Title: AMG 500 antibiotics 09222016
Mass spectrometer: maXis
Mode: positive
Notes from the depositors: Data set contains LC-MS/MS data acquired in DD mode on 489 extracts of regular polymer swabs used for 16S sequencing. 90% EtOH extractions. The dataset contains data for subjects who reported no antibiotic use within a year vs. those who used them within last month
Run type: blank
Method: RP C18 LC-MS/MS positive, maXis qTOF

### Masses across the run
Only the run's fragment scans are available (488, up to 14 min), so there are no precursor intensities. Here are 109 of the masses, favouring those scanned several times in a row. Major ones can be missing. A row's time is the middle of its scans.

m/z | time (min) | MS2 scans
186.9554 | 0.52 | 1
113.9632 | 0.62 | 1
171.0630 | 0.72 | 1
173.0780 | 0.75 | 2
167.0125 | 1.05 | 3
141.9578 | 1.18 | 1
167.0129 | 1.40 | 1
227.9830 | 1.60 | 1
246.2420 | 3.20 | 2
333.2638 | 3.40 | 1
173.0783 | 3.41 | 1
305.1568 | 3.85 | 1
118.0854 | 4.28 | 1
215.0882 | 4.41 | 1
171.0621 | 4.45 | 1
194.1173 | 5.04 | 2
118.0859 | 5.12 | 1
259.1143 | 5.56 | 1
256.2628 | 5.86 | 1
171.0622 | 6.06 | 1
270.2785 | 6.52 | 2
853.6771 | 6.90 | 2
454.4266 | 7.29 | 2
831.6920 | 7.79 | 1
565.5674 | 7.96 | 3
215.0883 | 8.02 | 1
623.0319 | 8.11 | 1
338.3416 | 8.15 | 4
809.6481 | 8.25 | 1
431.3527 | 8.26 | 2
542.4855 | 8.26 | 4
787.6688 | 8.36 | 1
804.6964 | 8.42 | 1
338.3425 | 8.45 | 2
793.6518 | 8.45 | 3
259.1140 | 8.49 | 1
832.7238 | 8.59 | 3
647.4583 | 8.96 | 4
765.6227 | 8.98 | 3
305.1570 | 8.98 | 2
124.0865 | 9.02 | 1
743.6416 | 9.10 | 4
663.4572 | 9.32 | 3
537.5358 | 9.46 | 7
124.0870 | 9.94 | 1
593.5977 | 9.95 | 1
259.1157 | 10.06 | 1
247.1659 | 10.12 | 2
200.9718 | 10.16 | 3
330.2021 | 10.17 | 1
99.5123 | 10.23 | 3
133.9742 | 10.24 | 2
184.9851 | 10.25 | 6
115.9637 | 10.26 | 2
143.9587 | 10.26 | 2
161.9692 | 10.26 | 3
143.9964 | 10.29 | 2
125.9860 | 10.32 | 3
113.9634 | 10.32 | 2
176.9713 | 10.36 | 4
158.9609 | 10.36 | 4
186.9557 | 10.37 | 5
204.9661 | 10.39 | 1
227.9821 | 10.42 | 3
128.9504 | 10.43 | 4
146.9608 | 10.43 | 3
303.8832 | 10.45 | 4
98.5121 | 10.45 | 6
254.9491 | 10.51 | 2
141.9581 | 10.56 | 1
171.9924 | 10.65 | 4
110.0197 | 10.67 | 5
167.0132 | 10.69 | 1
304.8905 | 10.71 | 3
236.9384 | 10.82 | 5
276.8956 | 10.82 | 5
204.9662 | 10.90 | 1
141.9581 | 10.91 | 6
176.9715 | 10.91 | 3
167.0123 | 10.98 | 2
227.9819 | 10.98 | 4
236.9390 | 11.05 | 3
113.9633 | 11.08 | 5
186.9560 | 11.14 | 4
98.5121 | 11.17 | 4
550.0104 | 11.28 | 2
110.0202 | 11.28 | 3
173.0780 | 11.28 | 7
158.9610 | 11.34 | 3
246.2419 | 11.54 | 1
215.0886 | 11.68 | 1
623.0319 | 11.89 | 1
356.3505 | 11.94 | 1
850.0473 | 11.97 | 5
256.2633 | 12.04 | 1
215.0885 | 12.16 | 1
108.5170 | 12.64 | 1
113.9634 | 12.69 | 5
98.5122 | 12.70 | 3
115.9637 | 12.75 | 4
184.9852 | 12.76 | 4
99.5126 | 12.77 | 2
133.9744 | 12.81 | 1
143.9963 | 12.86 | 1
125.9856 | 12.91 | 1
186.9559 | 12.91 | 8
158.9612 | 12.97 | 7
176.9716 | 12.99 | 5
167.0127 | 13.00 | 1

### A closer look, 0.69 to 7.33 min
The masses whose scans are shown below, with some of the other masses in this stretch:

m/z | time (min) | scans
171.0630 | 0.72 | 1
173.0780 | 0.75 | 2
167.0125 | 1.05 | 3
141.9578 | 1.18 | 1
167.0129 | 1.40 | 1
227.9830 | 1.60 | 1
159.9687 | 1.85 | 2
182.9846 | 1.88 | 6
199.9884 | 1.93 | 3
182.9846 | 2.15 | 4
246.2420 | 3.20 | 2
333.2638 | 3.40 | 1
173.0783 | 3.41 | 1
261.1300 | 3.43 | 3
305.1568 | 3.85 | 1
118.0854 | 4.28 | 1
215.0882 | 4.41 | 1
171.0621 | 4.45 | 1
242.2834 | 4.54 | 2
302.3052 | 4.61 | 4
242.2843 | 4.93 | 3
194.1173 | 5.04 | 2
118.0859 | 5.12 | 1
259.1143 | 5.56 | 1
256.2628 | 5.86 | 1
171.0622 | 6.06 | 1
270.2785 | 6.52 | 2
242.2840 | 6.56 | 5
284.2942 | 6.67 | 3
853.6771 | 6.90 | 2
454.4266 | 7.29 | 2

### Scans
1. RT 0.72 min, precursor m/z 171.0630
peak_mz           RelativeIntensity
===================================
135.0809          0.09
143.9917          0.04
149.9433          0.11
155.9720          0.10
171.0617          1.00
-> Tentative composition C6H12NaO4+. Another ion of the same compound would help confirm this.

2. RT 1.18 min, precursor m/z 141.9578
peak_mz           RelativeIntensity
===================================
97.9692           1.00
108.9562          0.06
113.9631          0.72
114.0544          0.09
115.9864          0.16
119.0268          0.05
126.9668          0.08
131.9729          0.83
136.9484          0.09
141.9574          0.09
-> Reads as inorganic or metal-containing ion. Estimated probability 0.80.

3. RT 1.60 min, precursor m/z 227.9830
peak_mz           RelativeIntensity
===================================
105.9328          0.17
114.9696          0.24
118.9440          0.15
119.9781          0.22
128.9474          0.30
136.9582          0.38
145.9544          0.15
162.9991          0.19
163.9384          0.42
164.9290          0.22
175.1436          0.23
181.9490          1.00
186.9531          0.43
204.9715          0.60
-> Reads as inorganic or metal-containing ion. A better scan would help confirm this. Estimated probability 0.77.

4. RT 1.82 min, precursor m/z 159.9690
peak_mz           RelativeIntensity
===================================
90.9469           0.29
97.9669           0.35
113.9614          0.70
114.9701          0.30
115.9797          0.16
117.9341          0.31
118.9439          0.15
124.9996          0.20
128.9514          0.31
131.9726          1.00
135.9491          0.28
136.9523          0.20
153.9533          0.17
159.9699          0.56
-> Reads as inorganic or metal-containing ion. Estimated probability 0.80.

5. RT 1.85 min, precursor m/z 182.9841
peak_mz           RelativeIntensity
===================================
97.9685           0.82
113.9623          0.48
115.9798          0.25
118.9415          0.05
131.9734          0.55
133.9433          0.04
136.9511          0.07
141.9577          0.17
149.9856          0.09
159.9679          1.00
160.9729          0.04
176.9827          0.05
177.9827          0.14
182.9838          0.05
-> Reads as inorganic or metal-containing ion. Estimated probability 0.80.

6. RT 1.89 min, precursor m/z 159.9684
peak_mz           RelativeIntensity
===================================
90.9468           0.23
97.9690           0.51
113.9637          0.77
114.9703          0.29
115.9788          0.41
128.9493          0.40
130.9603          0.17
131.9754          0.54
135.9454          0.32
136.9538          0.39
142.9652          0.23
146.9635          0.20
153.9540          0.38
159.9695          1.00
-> Reads as inorganic or metal-containing ion. A better scan would help confirm this. Estimated probability 0.75.

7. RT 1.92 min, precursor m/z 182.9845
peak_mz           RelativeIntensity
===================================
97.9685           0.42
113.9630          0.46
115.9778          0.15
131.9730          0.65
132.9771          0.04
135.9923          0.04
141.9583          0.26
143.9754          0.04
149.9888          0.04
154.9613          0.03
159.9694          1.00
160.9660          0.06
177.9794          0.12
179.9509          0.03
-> Reads as inorganic or metal-containing ion. Estimated probability 0.80.

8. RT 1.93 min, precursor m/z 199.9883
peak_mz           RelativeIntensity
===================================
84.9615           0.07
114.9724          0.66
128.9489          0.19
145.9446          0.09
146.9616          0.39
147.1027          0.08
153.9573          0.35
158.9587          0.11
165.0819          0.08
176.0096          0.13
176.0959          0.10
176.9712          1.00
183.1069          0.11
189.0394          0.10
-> Reads as inorganic or metal-containing ion. Estimated probability 0.80.

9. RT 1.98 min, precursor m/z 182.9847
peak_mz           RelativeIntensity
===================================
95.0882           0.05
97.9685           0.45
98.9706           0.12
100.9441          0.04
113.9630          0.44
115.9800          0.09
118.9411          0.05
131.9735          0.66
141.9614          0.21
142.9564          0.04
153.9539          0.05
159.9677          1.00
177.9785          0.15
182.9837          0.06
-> Reads as inorganic or metal-containing ion. Estimated probability 0.80.

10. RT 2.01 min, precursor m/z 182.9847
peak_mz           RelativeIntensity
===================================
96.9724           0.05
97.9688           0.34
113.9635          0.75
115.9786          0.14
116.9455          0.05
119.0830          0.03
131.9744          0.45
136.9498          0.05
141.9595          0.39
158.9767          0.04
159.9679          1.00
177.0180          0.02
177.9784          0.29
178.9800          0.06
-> Reads as inorganic or metal-containing ion. Estimated probability 0.80.

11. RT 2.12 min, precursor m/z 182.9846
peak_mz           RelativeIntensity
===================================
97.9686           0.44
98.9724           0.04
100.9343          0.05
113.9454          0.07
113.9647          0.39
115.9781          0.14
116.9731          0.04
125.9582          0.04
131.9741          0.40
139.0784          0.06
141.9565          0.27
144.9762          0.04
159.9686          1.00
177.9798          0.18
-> Reads as inorganic or metal-containing ion. Estimated probability 0.80.

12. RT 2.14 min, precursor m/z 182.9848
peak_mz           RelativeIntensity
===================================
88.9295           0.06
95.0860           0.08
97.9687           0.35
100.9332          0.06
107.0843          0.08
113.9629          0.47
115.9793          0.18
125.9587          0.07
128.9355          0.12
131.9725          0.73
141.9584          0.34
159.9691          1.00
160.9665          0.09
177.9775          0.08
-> Reads as inorganic or metal-containing ion. Estimated probability 0.80.

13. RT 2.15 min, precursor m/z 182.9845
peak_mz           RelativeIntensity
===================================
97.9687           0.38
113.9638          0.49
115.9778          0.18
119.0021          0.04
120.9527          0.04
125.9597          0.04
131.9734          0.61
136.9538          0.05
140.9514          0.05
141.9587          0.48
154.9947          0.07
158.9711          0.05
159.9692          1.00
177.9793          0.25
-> Reads as inorganic or metal-containing ion. Estimated probability 0.80.

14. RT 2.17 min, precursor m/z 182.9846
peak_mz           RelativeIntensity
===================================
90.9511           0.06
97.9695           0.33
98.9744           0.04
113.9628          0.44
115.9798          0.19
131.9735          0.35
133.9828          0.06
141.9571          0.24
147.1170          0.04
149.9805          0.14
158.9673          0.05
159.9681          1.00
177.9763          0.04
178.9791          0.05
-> Reads as inorganic or metal-containing ion. Estimated probability 0.80.

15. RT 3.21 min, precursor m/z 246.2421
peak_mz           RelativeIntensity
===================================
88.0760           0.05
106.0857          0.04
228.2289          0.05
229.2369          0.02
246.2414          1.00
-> Ion formula C14H32NO2+; adduct and structure open. Estimated probability 1.00. Class: Fatty Acyls.

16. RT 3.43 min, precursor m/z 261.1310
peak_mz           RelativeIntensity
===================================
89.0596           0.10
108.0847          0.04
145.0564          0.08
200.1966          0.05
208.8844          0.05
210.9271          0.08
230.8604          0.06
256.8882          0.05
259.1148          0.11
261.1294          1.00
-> Tentative composition C10H22NaO6+.

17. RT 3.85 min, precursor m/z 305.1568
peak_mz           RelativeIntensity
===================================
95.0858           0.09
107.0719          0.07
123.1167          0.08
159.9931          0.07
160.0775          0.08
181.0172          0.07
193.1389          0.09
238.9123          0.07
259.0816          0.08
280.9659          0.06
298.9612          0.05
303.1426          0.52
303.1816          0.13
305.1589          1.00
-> Formula: undetermined. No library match.

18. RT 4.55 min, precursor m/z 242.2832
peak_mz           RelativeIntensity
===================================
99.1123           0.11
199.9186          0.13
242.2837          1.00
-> Tentative composition C16H36N+. A better scan would help confirm this.

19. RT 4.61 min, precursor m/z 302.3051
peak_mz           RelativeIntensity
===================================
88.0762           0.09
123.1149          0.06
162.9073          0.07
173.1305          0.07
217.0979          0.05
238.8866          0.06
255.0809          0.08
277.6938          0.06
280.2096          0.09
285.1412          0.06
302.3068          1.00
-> Tentative composition C18H40NO2+.

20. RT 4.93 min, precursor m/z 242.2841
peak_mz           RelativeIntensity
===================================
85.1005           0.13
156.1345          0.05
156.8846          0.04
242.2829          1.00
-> Ion formula C16H36N+; adduct and structure open. Estimated probability 1.00. Class: Organonitrogen compounds.
Annotated peaks:
  85.1005 C6H13+ (C10H23N lost)
  242.2829 precursor

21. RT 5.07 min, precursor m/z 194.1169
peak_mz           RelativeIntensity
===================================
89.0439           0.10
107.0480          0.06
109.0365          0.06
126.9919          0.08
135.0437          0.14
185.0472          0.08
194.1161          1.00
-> Tentative composition C11H16NO2+.

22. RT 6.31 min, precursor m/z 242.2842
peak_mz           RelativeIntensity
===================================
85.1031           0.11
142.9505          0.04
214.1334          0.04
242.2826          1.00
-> Ion formula C16H36N+; adduct and structure open.

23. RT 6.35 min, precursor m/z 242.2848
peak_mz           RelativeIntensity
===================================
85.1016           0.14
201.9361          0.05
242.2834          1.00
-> Ion formula C16H36N+; adduct and structure open. A better scan would help confirm this. Estimated probability 0.96.
Annotated peaks:
  85.1016 C6H13+ (C10H23N lost)
  242.2834 precursor

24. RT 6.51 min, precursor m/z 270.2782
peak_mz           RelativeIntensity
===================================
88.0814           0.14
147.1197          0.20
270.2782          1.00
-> Tentative composition C17H36NO+. A better scan would help confirm this.

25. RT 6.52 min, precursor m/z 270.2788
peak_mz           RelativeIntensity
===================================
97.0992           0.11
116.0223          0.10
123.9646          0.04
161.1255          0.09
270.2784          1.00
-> Tentative composition C17H36NO+.

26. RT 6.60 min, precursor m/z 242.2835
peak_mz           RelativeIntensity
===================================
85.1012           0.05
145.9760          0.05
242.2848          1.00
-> Tentative composition C16H36N+. Estimated probability 0.83. Class: Organonitrogen compounds. A better scan would help confirm this.
Annotated peaks:
  85.1012 C6H13+ (C10H23N lost)
  242.2848 precursor

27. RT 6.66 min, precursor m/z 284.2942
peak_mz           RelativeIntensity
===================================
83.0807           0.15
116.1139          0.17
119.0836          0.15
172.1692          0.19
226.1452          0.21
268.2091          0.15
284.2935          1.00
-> Tentative composition C18H38NO+.

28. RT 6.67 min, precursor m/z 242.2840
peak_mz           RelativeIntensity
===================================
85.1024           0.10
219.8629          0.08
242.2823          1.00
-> Ion formula C16H36N+; adduct and structure open. A better scan would help confirm this.

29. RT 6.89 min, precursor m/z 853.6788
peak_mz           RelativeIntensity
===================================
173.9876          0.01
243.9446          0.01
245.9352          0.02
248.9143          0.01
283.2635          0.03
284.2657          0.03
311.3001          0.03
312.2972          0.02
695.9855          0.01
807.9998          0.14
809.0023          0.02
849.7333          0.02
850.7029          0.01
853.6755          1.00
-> Tentative composition C48H94NaO10+. Another ion of the same compound would help confirm this.

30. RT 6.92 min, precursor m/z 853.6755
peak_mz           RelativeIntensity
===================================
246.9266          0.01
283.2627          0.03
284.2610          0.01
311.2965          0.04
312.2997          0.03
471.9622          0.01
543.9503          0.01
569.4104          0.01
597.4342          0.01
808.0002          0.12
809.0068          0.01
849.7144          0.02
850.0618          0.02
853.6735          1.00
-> Ion formula C48H94NaO10+; adduct and structure open. Another ion of the same compound would help confirm this.

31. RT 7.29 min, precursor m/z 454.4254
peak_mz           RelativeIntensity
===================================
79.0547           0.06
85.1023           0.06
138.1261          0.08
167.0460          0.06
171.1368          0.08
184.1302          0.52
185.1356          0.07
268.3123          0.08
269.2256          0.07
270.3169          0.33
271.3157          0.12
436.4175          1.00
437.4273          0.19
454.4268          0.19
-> Ion formula C28H56NO3+; adduct and structure open. A better scan would help confirm this. Estimated probability 0.96.
Annotated peaks:
  79.0547 C6H7+
  171.1368 C10H19O2+
  270.3169 C18H40N+ (C10H16O3 lost)
  436.4175 C28H54NO2+ (H2O lost)
  454.4268 precursor

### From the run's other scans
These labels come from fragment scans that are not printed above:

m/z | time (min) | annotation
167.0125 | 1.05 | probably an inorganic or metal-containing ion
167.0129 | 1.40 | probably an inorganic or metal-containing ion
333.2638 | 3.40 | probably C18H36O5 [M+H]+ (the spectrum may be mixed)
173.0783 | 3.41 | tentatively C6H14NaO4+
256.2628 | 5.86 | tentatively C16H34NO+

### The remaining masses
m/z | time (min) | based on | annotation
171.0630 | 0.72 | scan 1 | tentatively C6H12NaO4+
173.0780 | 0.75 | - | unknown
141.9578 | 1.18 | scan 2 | probably an inorganic or metal-containing ion
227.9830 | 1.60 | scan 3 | probably an inorganic or metal-containing ion
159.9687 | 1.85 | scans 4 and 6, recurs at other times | probably an inorganic or metal-containing ion (perhaps background, or a peak's tail)
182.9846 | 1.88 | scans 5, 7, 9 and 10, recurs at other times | probably an inorganic or metal-containing ion (perhaps background, or a peak's tail)
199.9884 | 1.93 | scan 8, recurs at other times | probably an inorganic or metal-containing ion (perhaps background, or a peak's tail)
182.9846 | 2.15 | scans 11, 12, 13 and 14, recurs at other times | probably an inorganic or metal-containing ion (perhaps background, or a peak's tail)
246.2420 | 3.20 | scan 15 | C14H32NO2+
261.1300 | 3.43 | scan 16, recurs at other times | tentatively C10H22NaO6+ (perhaps background, or a peak's tail)
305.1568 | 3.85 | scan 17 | unknown
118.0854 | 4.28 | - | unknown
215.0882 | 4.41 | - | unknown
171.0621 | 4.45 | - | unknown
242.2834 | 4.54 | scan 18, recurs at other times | tentatively C16H36N+ (perhaps background, or a peak's tail)
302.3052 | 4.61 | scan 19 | tentatively C18H40NO2+
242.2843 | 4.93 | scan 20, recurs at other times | C16H36N+ (perhaps background, or a peak's tail)
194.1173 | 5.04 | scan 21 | tentatively C11H16NO2+
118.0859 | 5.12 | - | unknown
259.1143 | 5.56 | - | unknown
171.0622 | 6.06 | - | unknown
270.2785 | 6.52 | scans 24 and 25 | tentatively C17H36NO+
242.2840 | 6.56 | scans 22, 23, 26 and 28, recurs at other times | probably C16H36N+ (perhaps background, or a peak's tail)
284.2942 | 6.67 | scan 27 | tentatively C18H38NO+
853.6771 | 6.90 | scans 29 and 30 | tentatively C48H94NaO10+
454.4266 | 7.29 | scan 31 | probably C28H56NO3+